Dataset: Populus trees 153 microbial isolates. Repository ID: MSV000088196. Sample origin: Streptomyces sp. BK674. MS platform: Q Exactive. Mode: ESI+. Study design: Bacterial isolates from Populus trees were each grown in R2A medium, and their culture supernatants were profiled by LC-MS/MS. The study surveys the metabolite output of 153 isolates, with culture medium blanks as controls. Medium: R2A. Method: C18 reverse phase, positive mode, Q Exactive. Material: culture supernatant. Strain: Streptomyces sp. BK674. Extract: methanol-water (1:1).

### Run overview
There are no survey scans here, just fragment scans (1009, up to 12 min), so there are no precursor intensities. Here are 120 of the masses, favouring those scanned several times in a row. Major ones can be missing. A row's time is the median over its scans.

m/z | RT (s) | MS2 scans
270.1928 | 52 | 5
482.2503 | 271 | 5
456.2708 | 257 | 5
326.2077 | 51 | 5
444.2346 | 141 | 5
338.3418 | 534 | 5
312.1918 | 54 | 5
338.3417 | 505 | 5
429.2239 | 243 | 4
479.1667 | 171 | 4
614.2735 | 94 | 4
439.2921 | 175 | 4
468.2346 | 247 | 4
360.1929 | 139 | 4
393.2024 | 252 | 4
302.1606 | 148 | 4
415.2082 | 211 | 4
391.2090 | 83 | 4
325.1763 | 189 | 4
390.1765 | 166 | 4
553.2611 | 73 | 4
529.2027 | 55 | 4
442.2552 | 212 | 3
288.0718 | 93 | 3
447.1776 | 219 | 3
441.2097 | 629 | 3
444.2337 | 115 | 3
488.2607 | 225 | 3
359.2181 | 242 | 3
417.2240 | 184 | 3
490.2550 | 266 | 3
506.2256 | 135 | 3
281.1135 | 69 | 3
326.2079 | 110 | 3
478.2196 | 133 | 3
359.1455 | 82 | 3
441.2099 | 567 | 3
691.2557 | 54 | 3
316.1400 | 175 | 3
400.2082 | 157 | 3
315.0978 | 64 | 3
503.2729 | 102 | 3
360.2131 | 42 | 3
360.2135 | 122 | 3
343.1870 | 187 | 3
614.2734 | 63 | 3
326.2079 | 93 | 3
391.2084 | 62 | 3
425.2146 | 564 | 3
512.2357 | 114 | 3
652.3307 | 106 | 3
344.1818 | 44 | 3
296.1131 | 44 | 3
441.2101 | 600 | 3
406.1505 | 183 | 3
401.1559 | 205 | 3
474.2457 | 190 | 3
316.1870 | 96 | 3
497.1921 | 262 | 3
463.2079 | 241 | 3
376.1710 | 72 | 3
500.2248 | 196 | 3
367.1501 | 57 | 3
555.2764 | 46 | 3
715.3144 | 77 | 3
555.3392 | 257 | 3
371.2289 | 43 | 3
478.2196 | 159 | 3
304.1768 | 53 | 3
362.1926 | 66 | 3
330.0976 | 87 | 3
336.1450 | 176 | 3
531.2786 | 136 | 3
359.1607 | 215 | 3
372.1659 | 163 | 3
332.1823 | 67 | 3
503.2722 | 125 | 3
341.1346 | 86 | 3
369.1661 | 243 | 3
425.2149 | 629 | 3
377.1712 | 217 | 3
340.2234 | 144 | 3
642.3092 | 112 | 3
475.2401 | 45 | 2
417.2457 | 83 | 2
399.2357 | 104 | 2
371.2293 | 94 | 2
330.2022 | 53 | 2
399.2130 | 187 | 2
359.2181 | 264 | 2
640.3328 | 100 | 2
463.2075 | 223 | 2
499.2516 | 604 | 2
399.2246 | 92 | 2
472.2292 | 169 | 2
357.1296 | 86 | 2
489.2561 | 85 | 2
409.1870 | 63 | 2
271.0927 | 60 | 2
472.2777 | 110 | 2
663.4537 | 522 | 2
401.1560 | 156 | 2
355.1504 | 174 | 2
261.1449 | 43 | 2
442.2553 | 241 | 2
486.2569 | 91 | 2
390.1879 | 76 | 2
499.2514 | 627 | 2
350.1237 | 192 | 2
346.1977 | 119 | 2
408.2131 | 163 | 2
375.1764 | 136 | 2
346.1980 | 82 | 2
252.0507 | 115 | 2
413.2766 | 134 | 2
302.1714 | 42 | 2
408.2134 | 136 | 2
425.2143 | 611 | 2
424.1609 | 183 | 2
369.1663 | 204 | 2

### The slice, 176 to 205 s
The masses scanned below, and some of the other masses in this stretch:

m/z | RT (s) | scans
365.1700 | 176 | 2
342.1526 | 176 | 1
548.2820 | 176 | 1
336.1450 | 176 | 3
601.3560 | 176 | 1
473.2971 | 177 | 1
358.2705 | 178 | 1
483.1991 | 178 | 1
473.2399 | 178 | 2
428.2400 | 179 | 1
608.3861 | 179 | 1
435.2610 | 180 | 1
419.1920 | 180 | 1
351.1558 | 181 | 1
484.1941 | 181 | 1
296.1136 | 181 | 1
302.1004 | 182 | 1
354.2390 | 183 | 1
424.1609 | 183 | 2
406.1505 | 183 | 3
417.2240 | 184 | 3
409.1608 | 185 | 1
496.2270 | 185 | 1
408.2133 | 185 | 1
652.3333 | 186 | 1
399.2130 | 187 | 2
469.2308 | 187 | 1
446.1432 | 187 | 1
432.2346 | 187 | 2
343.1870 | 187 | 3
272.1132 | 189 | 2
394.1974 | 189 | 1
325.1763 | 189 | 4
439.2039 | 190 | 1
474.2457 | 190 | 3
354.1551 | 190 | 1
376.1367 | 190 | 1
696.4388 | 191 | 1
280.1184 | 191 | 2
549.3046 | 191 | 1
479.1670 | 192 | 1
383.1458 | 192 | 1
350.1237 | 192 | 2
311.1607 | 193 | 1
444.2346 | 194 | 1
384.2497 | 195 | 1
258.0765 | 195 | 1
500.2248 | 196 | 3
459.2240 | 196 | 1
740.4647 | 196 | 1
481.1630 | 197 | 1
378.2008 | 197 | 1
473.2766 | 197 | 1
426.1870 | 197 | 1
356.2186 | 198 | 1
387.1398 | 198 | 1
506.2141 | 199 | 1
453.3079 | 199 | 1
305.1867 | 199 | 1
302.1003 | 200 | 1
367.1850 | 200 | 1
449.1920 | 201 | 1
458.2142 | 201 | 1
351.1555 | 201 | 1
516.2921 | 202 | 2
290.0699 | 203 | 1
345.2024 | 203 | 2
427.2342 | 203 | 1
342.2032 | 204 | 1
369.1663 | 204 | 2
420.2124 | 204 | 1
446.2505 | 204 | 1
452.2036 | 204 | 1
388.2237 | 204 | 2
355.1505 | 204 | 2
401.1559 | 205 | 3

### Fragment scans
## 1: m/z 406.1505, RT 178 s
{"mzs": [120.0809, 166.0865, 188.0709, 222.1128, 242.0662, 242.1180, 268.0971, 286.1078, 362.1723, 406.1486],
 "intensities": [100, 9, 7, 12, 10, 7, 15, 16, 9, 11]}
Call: Ion formula C20H24NO8+; adduct and structure open. Class: Carboxylic acids and derivatives.
Assigned peaks: 406.1486: C20H24NO8+ (precursor) | 286.1078: C16H16NO4+ | 268.0971: C16H14NO3+ | 242.1180: C15H16NO2+ | 242.0662: C10H12NO6+ | 222.1128: C12H16NO3+ | 188.0709: C11H10NO2+ | 166.0865: C9H12NO2+

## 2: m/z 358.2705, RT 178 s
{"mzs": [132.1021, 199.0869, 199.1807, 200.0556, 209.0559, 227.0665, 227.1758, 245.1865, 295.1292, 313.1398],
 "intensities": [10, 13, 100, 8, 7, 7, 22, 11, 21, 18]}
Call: C18H36N3O4+; most likely C18H35N3O4 as [M+H]+. No structure assigned. This scan alone may not settle the call.
Candidates for C18H35N3O4 [M+H]+, with the chance of each: Leu-leu-leu, CC(C)CC(N)C(=O)NC(CC(C)C)C(=O)NC(CC(C)C)C(=O)O, p=15% | Ile-Ile-Ile, CCC(C)C(N)C(=O)NC(C(=O)NC(C(=O)O)C(C)CC)C(C)CC, p=7% | Leu-Ile-Ile, CCC(C)C(NC(=O)C(NC(=O)C(N)CC(C)C)C(C)CC)C(=O)O, p=3% | Leu-Leu-Ile, CCC(C)C(NC(=O)C(CC(C)C)NC(=O)C(N)CC(C)C)C(=O)O, p=3% | Ile-Ile-Leu, CCC(C)C(N)C(=O)NC(C(=O)NC(CC(C)C)C(=O)O)C(C)CC, p=3% | other, p=69%
Assigned peaks: 245.1865: C12H25N2O3+ | 227.1758: C12H23N2O2+ | 199.1807: C11H23N2O+ | 132.1021: C6H14NO2+

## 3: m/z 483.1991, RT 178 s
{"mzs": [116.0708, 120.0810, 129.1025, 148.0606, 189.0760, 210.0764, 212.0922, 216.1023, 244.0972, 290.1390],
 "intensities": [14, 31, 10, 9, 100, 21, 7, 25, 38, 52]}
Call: Small ions: 148.0606 C5H10NO4+, 116.0708 C5H10NO2+. Tentative formulas, best first: C22H31N2O10+ 0.21. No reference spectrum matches.

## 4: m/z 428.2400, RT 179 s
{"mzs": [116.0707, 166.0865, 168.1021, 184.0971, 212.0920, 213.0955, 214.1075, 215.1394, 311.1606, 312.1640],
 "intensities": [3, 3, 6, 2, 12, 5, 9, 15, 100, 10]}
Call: C20H34N3O7+; most likely C20H33N3O7 as [M+H]+. No structure assigned.
Assigned peaks: 311.1606: C15H23N2O5+ | 215.1394: C10H19N2O3+ | 214.1075: C10H16NO4+ | 212.0920: C10H14NO4+ | 168.1021: C9H14NO2+

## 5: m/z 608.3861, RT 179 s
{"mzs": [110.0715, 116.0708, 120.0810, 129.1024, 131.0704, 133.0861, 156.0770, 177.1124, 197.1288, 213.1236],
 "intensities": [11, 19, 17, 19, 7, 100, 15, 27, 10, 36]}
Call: Tentatively HO-PEG13-OH, OCCOCCOCCOCCOCCOCCOCCOCCOCCOCCOCCOCCOCCO (C26H54O14, [M+NH4]+).
Candidates for C26H54O14 [M+NH4]+, with the chance of each: HO-PEG13-OH, OCCOCCOCCOCCOCCOCCOCCOCCOCCOCCOCCOCCOCCO, p=54% | other, p=46%
Assigned peaks: 177.1124: C8H17O4+ | 133.0861: C6H13O3+ | 131.0704: C6H11O3+

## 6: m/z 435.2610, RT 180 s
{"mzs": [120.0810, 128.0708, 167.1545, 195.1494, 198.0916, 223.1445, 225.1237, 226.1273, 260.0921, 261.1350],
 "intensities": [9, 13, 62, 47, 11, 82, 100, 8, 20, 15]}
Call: C22H35N4O5+; most likely C22H34N4O5 as [M+H]+. No structure assigned.
Assigned peaks: 261.1350: C13H17N4O2+ | 260.0921: C14H14NO4+ | 225.1237: C11H17N2O3+ | 223.1445: C12H19N2O2+ | 198.0916: C13H12NO+ | 195.1494: C11H19N2O+ | 167.1545: C10H19N2+ | 128.0708: C6H10NO2+

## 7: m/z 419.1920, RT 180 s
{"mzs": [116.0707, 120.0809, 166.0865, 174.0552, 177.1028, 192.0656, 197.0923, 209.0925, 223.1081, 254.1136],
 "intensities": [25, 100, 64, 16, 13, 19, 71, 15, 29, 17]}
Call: Ion formula probably C20H27N4O6+.
Assigned peaks: 254.1136: C11H16N3O4+ | 223.1081: C11H15N2O3+ | 209.0925: C10H13N2O3+ | 197.0923: C9H13N2O3+ | 192.0656: C10H10NO3+ | 177.1028: C10H13N2O+ | 174.0552: C10H8NO2+ | 166.0865: C9H12NO2+ | 116.0707: C5H10NO2+

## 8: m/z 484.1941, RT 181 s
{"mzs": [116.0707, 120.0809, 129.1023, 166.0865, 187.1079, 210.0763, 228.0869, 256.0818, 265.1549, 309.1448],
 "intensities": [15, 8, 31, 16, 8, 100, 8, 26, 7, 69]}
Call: Small ions: 116.0707 C5H10NO2+. Formula: undetermined. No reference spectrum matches.

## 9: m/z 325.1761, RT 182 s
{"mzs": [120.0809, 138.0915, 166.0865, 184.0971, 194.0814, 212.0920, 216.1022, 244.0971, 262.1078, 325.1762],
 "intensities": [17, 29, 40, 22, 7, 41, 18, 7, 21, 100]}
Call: Ion formula probably C16H25N2O5+.
Assigned peaks: 325.1762: C16H25N2O5+ (precursor) | 262.1078: C14H16NO4+ | 244.0971: C14H14NO3+ | 216.1022: C13H14NO2+ | 212.0920: C10H14NO4+ | 194.0814: C10H12NO3+ | 184.0971: C9H14NO3+ | 166.0865: C9H12NO2+ | 138.0915: C8H12NO+

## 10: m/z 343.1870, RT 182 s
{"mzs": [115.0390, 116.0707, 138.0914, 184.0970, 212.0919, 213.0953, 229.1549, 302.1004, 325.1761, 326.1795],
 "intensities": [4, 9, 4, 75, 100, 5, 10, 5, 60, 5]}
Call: C16H27N2O6+; most likely C16H26N2O6 as [M+H]+. No structure assigned.
Candidates for C16H26N2O6 [M+H]+, with the chance of each: CCC(C)C(NC(=O)C1CCCN1C(=O)CCCC(=O)O)C(=O)O (in silico), p=7% | CC(C)CC(NC(=O)C1CCCN1C(=O)CCCC(=O)O)C(=O)O (in silico), p=5% | other, p=88%
Assigned peaks: 325.1761: C16H25N2O5+ (H2O lost) | 229.1549: C11H21N2O3+ | 212.0919: C10H14NO4+ | 184.0970: C9H14NO3+ | 116.0707: C5H10NO2+

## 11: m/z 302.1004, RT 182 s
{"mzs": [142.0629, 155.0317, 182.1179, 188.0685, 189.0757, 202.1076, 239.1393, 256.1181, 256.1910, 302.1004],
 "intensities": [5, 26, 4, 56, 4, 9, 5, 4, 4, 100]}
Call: C14H17NNaO5+; most likely C14H17NO5 as [M+Na]+. No structure assigned.
Assigned peaks: 302.1004: C14H17NNaO5+ (precursor) | 189.0757: C8H13O5+ | 188.0685: C9H11NNaO2+ | 182.1179: C10H16NO2+ | 155.0317: C5H8NaO4+ | 142.0629: C8H9NNa+

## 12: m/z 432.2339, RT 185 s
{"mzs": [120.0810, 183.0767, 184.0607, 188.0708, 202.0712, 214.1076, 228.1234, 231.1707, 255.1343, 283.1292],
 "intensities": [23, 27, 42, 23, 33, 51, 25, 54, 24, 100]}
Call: C19H34N3O8+; most likely C19H33N3O8 as [M+H]+. No structure assigned.
Assigned peaks: 283.1292: C13H19N2O5+ | 255.1343: C12H19N2O4+ | 231.1707: C11H23N2O3+ | 228.1234: C11H18NO4+ | 214.1076: C10H16NO4+ | 202.0712: C8H12NO5+ | 188.0708: C11H10NO2+ | 184.0607: C8H10NO4+ | 183.0767: C8H11N2O3+

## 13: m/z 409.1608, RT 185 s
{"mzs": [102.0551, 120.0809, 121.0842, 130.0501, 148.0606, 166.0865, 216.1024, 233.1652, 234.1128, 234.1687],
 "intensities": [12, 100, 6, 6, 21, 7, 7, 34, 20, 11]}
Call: [M+H]+ of C19H24N2O8; a weak lead is O=C(O)CCCC(=O)NC(CCC(=O)O)C(=O)NC(Cc1ccccc1)C(=O)O or something close to it.
Candidates for C19H24N2O8 [M+H]+, with the chance of each: O=C(O)CCCC(=O)NC(CCC(=O)O)C(=O)NC(Cc1ccccc1)C(=O)O, p=33% | other, p=67%
Assigned peaks: 234.1128: C13H16NO3+ | 233.1652: C14H21N2O+ | 216.1024: C13H14NO2+ | 166.0865: C9H12NO2+ | 148.0606: C5H10NO4+ | 130.0501: C5H8NO3+ | 102.0551: C4H8NO2+

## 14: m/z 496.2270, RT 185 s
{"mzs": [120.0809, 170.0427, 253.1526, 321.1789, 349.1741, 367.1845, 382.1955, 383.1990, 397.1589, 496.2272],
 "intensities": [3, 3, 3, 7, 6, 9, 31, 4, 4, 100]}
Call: Ion formula probably C21H35N3NaO9+.
Assigned peaks: 496.2272: C21H35N3NaO9+ (precursor) | 397.1589: C16H26N2NaO8+ (C5H9NO lost) | 382.1955: C16H29N3NaO6+ | 367.1845: C16H28N2NaO6+ | 349.1741: C16H26N2NaO5+ | 321.1789: C15H26N2NaO4+ | 253.1526: C11H22N2NaO3+ | 170.0427: C5H9NNaO4+

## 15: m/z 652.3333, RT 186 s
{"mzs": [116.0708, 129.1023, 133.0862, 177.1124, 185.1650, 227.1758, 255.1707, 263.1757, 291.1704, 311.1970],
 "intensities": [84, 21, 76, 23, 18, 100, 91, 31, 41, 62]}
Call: C34H46N5O8+; most likely C34H45N5O8 as [M+H]+. No structure assigned. This scan alone may not settle the call.
Candidates for C34H45N5O8 [M+H]+, with the chance of each: CC(C)CC(N)C(=O)N1CCCC1C(=O)NC(Cc1ccc(O)cc1)C(=O)N1CCCC1C(=O)NC(Cc1ccc(O)cc1)C(=O)O, p=17% | CCC(C)C(N)C(=O)N1CCCC1C(=O)NC(Cc1ccc(O)cc1)C(=O)N1CCCC1C(=O)NC(Cc1ccc(O)cc1)C(=O)O (in silico), p=3% | other, p=80%
Assigned peaks: 311.1970: C16H27N2O4+ | 291.1704: C16H23N2O3+ | 263.1757: C15H23N2O2+ | 255.1707: C13H23N2O3+ | 227.1758: C12H23N2O2+ | 185.1650: C10H21N2O+ | 116.0708: C5H10NO2+

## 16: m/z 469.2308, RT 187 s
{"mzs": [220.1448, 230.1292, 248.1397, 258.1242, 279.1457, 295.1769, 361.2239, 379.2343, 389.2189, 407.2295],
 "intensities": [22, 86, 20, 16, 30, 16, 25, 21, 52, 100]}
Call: Tentative formulas, best first: C21H33N4O8+ 0.16. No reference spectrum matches.

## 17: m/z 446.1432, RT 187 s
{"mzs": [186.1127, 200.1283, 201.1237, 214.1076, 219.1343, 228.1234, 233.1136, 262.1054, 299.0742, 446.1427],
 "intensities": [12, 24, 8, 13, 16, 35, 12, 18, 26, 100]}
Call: C20H25NNaO9+; most likely C20H25NO9 as [M+Na]+. No structure assigned. This scan alone may not settle the call.
Assigned peaks: 446.1427: C20H25NNaO9+ (precursor) | 299.0742: C11H16NaO8+ | 262.1054: C12H17NNaO4+ | 228.1234: C11H18NO4+ | 214.1076: C10H16NO4+ | 200.1283: C10H18NO3+ | 186.1127: C9H16NO3+

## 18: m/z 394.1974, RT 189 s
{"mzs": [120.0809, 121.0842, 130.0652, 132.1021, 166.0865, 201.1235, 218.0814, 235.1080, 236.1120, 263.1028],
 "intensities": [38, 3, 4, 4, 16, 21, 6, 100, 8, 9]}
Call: C19H28N3O6+; most likely C19H27N3O6 as [M+H]+. No structure assigned.
Candidates for C19H27N3O6 [M+H]+, with the chance of each: Asp-Phe-Leu, CC(C)CC(NC(=O)C(Cc1ccccc1)NC(=O)C(N)CC(=O)O)C(=O)O, p=11% | Asp-Phe-Ile, CCC(C)C(NC(=O)C(Cc1ccccc1)NC(=O)C(N)CC(=O)O)C(=O)O, p=8% | other, p=81%
Assigned peaks: 263.1028: C13H15N2O4+ | 235.1080: C12H15N2O3+ | 218.0814: C12H12NO3+ | 201.1235: C9H17N2O3+ | 166.0865: C9H12NO2+ | 132.1021: C6H14NO2+

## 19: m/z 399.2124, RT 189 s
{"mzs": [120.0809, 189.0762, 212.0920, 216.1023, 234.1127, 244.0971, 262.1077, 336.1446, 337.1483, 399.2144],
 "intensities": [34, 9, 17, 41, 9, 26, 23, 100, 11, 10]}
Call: Ion formula probably C19H31N2O7+.
Assigned peaks: 399.2144: C19H31N2O7+ (precursor) | 336.1446: C17H22NO6+ | 234.1127: C13H16NO3+ | 216.1023: C13H14NO2+ | 212.0920: C10H14NO4+ | 189.0762: C8H13O5+

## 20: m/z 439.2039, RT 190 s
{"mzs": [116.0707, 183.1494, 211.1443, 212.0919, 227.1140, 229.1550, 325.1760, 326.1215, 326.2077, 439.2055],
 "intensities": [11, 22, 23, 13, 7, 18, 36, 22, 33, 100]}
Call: C19H32N2NaO8+; most likely C19H32N2O8 as [M+Na]+. No structure assigned. This ion alone may not settle the call.
Assigned peaks: 439.2055: C19H32N2NaO8+ (precursor) | 326.1215: C13H21NNaO7+ | 325.1760: C16H25N2O5+ | 229.1550: C11H21N2O3+ | 212.0919: C10H14NO4+ | 211.1443: C11H19N2O2+ | 183.1494: C10H19N2O+ | 116.0707: C5H10NO2+

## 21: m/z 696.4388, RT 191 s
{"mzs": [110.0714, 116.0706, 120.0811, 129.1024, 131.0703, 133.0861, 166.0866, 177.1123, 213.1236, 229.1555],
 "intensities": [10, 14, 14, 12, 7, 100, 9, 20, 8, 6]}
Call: Tentatively HO-PEG15-OH, OCCOCCOCCOCCOCCOCCOCCOCCOCCOCCOCCOCCOCCOCCOCCO (C30H62O16, [M+NH4]+).
Candidates for C30H62O16 [M+NH4]+, with the chance of each: HO-PEG15-OH, OCCOCCOCCOCCOCCOCCOCCOCCOCCOCCOCCOCCOCCOCCOCCO, p=53% | other, p=47%
Assigned peaks: 177.1123: C8H17O4+ | 166.0866: C9H12NO2+ | 133.0861: C6H13O3+ | 131.0703: C6H11O3+

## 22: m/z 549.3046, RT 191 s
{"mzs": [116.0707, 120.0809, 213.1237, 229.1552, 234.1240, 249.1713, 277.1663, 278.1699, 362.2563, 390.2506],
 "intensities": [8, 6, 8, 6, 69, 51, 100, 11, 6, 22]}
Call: Ion formula probably C26H41N6O7+. This scan alone may not settle the call.
Assigned peaks: 390.2506: C20H32N5O3+ | 362.2563: C19H32N5O2+ | 277.1663: C14H21N4O2+ | 249.1713: C13H21N4O+ | 234.1240: C12H16N3O2+ | 229.1552: C11H21N2O3+ | 213.1237: C10H17N2O3+ | 116.0707: C5H10NO2+

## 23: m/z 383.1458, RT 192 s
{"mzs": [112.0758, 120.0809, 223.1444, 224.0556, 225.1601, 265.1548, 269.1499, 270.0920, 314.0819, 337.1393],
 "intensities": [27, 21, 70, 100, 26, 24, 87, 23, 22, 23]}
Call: Ion formula probably C17H23N2O8+.
Assigned peaks: 337.1393: C16H21N2O6+ (CH2O2 lost) | 269.1499: C13H21N2O4+ | 265.1548: C14H21N2O3+ | 224.0556: C10H10NO5+ | 223.1444: C12H19N2O2+ | 112.0758: C6H10NO+

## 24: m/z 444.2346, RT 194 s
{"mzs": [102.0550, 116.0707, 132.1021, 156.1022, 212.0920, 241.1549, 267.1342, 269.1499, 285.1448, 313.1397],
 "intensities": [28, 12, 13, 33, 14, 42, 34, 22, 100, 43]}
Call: C20H34N3O8+; most likely C20H33N3O8 as [M+H]+. No structure assigned. Class: Carboxylic acids and derivatives.
Assigned peaks: 313.1397: C14H21N2O6+ | 285.1448: C13H21N2O5+ | 269.1499: C13H21N2O4+ | 267.1342: C13H19N2O4+ | 241.1549: C12H21N2O3+ | 212.0920: C10H14NO4+ | 156.1022: C8H14NO2+ | 132.1021: C6H14NO2+ | 116.0707: C5H10NO2+ | 102.0550: C4H8NO2+

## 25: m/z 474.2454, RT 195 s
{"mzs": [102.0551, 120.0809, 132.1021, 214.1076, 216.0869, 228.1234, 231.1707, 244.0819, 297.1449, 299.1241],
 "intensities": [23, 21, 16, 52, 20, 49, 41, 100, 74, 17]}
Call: C21H36N3O9+; most likely C21H35N3O9 as [M+H]+. No structure assigned.
Assigned peaks: 299.1241: C13H19N2O6+ | 297.1449: C14H21N2O5+ | 244.0819: C10H14NO6+ | 231.1707: C11H23N2O3+ | 228.1234: C11H18NO4+ | 216.0869: C9H14NO5+ | 214.1076: C10H16NO4+ | 132.1021: C6H14NO2+ | 102.0551: C4H8NO2+

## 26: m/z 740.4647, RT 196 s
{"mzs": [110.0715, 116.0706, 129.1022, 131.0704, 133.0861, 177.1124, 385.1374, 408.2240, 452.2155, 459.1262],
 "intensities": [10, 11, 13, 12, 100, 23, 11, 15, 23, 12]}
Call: Likely HO-PEG16-OH, OCCOCCOCCOCCOCCOCCOCCOCCOCCOCCOCCOCCOCCOCCOCCOCCO or a close isomer (C32H66O17, [M+NH4]+). Class: Organooxygen compounds.
Candidates for C32H66O17 [M+NH4]+, with the chance of each: HO-PEG16-OH, OCCOCCOCCOCCOCCOCCOCCOCCOCCOCCOCCOCCOCCOCCOCCOCCO, p=26% | other, p=74%
Assigned peaks: 385.1374: C17H23NO9+• | 177.1124: C8H17O4+ | 133.0861: C6H13O3+ | 131.0704: C6H11O3+

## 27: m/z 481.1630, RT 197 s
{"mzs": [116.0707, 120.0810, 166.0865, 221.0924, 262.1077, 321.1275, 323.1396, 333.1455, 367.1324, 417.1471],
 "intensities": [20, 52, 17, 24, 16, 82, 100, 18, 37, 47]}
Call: C22H29N2O8S+; most likely C22H28N2O8S as [M+H]+. No structure assigned. This scan alone may not settle the call.
Assigned peaks: 417.1471: C21H25N2O5S+ (CH2O2 + H2O lost) | 367.1324: C17H23N2O5S+ | 333.1455: C17H21N2O5+ | 323.1396: C19H19N2O3+ | 321.1275: C16H21N2O3S+ | 262.1077: C14H16NO4+ | 221.0924: C11H13N2O3+ | 166.0865: C9H12NO2+ | 116.0707: C5H10NO2+

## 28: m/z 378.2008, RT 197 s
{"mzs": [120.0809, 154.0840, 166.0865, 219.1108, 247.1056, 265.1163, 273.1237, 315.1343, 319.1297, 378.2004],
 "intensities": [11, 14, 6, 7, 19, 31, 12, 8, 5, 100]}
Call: C17H29N3NaO5+; most likely C17H29N3O5 as [M+Na]+. No structure assigned.
Assigned peaks: 378.2004: C17H29N3NaO5+ (precursor) | 273.1237: C15H17N2O3+ | 265.1163: C11H18N2NaO4+ | 247.1056: C11H16N2NaO3+ | 219.1108: C10H16N2NaO2+ | 166.0865: C9H12NO2+ | 154.0840: C6H13NNaO2+

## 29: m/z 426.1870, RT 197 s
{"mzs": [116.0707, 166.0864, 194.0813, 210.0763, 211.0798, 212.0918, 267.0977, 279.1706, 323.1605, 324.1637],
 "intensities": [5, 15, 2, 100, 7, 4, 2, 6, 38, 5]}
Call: Tentative formulas, best first: C19H28N3O8+ 0.73. The first would be C19H27N3O8 as [M+H]+. Assuming C19H28N3O8+: assigned ions: 323.1605 C16H23N2O5+, 279.1706 C15H23N2O3+, 212.0918 C10H14NO4+, 210.0763 C10H12NO4+, 166.0864 C9H12NO2+, 116.0707 C5H10NO2+. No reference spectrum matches.

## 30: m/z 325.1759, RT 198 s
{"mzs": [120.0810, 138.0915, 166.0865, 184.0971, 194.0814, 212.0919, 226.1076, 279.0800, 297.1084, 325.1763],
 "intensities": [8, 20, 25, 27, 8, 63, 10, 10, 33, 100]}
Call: This mass peaks at the same time as that of scan 10, and together they fit one molecule, C16H26N2O6, as [M+H]+ there and [M+H-H2O]+ here. The ion is then C16H25N2O5+.
Assigned peaks: 325.1763: C16H25N2O5+ (precursor) | 226.1076: C11H16NO4+ (C5H9NO lost) | 212.0919: C10H14NO4+ | 194.0814: C10H12NO3+ | 184.0971: C9H14NO3+ | 166.0865: C9H12NO2+ | 138.0915: C8H12NO+

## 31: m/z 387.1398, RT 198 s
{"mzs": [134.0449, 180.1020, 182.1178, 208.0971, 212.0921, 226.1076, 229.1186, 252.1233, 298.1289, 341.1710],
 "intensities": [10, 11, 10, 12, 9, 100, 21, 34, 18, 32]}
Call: Formula: undetermined. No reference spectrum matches.

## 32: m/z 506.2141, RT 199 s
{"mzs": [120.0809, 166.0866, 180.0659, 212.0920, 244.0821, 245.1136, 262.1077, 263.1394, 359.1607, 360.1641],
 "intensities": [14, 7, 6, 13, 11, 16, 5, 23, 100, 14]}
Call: C24H32N3O9+; most likely C24H31N3O9 as [M+H]+. No structure assigned.
Assigned peaks: 359.1607: C19H23N2O5+ | 263.1394: C14H19N2O3+ | 262.1077: C14H16NO4+ | 245.1136: C10H17N2O5+ | 244.0821: C10H14NO6+ | 212.0920: C10H14NO4+ | 180.0659: C9H10NO3+ | 166.0866: C9H12NO2+

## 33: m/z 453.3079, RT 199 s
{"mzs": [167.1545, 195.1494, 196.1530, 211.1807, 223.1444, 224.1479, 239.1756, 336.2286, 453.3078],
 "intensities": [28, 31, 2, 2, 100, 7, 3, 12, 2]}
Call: C23H41N4O5+; most likely C23H40N4O5 as [M+H]+. No structure assigned.
Assigned peaks: 453.3078: C23H41N4O5+ (precursor) | 336.2286: C18H30N3O3+ | 223.1444: C12H19N2O2+ | 195.1494: C11H19N2O+ | 167.1545: C10H19N2+

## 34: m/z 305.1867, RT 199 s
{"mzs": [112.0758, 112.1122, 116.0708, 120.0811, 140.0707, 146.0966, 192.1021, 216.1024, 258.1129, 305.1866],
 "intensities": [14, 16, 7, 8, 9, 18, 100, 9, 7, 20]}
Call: C17H25N2O3+; most likely C17H24N2O3 as [M+H]+. No structure assigned. Class: Carboxylic acids and derivatives.
Assigned peaks: 305.1866: C17H25N2O3+ (precursor) | 216.1024: C13H14NO2+ (C4H11NO lost) | 192.1021: C11H14NO2+ | 146.0966: C10H12N+ | 140.0707: C7H10NO2+ | 116.0708: C5H10NO2+ | 112.1122: C7H14N+ | 112.0758: C6H10NO+

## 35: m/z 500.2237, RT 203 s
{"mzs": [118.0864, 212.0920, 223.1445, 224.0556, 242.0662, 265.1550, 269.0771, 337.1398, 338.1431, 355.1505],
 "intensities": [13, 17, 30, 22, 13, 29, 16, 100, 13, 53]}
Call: Tentative formulas, best first: C22H34N3O10+ 0.55. Assuming C22H34N3O10+: fragment formulas: 355.1505 C16H23N2O7+, 337.1398 C16H21N2O6+, 269.0771 C11H13N2O6+, 265.1550 C14H21N2O3+, 242.0662 C10H12NO6+, 224.0556 C10H10NO5+, 223.1445 C12H19N2O2+, 212.0920 C10H14NO4+, 118.0864 C5H12NO2+. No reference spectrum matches.

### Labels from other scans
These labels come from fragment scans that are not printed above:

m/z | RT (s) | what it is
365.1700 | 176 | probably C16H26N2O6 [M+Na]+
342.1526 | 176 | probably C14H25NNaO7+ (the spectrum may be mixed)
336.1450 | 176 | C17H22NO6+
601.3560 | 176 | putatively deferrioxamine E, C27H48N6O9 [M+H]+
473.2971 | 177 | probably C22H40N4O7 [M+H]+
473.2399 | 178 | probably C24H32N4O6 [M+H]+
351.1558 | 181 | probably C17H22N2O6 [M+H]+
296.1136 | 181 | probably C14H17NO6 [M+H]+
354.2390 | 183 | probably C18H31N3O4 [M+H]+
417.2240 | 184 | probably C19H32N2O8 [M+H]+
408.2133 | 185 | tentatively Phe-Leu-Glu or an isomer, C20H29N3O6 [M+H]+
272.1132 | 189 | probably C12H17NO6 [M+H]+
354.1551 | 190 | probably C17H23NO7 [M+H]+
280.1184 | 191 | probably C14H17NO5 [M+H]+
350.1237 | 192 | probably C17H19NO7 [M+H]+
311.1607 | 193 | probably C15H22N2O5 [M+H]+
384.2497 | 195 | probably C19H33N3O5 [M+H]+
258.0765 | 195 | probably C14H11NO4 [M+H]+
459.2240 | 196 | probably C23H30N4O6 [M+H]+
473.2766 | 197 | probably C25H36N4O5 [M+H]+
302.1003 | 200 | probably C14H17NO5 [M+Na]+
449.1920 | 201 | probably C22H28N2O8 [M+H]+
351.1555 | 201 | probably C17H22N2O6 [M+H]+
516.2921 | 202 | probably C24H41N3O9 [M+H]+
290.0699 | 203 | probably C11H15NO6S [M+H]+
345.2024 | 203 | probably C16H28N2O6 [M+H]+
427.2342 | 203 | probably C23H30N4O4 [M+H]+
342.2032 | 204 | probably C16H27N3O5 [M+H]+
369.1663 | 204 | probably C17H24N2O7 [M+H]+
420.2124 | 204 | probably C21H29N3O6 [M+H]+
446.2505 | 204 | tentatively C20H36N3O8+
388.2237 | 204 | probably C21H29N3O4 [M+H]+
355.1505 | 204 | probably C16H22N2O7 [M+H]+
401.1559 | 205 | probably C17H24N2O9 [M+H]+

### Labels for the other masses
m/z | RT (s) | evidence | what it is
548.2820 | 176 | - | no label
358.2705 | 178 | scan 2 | probably C18H35N3O4 [M+H]+
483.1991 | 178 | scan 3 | no label
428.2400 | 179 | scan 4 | probably C20H33N3O7 [M+H]+
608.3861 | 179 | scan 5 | tentatively HO-PEG13-OH, C26H54O14 [M+NH4]+, usually a lab contaminant
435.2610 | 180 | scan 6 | probably C22H34N4O5 [M+H]+
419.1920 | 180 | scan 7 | tentatively C20H27N4O6+
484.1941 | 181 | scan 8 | no label
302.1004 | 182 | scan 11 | probably C14H17NO5 [M+Na]+
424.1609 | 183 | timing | probably [M+H]+ of the molecule that gives 446.1432 (C20H25NO9)
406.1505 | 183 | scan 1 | C20H24NO8+
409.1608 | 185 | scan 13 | tentatively O=C(O)CCCC(=O)NC(CCC(=O)O)C(=O)NC(Cc1ccccc1)C(=O)O or an isomer, C19H24N2O8 [M+H]+
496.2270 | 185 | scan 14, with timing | probably [M+Na]+ of the molecule that gives 474.2457 (C21H35N3O9)
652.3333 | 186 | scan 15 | probably C34H45N5O8 [M+H]+
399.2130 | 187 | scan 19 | tentatively C19H31N2O7+
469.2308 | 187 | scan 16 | no label
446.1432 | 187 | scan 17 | probably C20H25NO9 [M+Na]+
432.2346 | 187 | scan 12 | probably C19H33N3O8 [M+H]+
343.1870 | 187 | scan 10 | probably C16H26N2O6 [M+H]+
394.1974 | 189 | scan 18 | probably C19H27N3O6 [M+H]+
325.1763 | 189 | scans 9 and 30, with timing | probably [M+H-H2O]+ of the molecule that gives 343.1870 (C16H26N2O6)
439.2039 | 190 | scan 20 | probably C19H32N2O8 [M+Na]+
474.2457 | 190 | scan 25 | probably C21H35N3O9 [M+H]+
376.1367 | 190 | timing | probably [M+Na]+ of the molecule that gives 354.1551 (C17H23NO7)
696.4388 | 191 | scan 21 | tentatively HO-PEG15-OH, C30H62O16 [M+NH4]+, usually a lab contaminant
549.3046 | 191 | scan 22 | tentatively C26H41N6O7+
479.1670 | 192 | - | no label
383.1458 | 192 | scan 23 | tentatively C17H23N2O8+
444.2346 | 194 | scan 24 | probably C20H33N3O8 [M+H]+
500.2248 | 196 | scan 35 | no label
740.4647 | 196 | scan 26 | likely HO-PEG16-OH or an isomer, C32H66O17 [M+NH4]+, usually a lab contaminant
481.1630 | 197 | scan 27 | probably C22H28N2O8S [M+H]+
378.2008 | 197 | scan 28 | probably C17H29N3O5 [M+Na]+
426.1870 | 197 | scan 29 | no label
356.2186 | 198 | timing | probably [M+H]+ of the molecule that gives 378.2008 (C17H29N3O5)
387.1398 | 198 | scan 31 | no label
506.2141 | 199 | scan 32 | probably C24H31N3O9 [M+H]+
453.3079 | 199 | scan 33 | probably C23H40N4O5 [M+H]+
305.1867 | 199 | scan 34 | probably C17H24N2O3 [M+H]+
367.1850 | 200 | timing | probably [M+Na]+ of the molecule that gives 345.2024 (C16H28N2O6)
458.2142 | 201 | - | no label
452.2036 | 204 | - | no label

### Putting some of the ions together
- At 187 s, 2 masses probably come from one molecule, C20H25NO9: 446.1432 [M+Na]+ and 424.1609 [M+H]+.
- At 187 s, 2 masses probably come from one molecule, C16H26N2O6: 343.1870 [M+H]+ and 325.1763 [M+H-H2O]+.
- At 190 s, 2 masses probably come from one molecule, C21H35N3O9: 474.2457 [M+H]+ and 496.2270 [M+Na]+.
- At 190 s, 2 masses probably come from one molecule, C17H23NO7: 354.1551 [M+H]+ and 376.1367 [M+Na]+.
- At 197 s, 2 masses probably come from one molecule, C17H29N3O5: 378.2008 [M+Na]+ and 356.2186 [M+H]+.
- At 203 s, 2 masses probably come from one molecule, C16H28N2O6: 345.2024 [M+H]+ and 367.1850 [M+Na]+.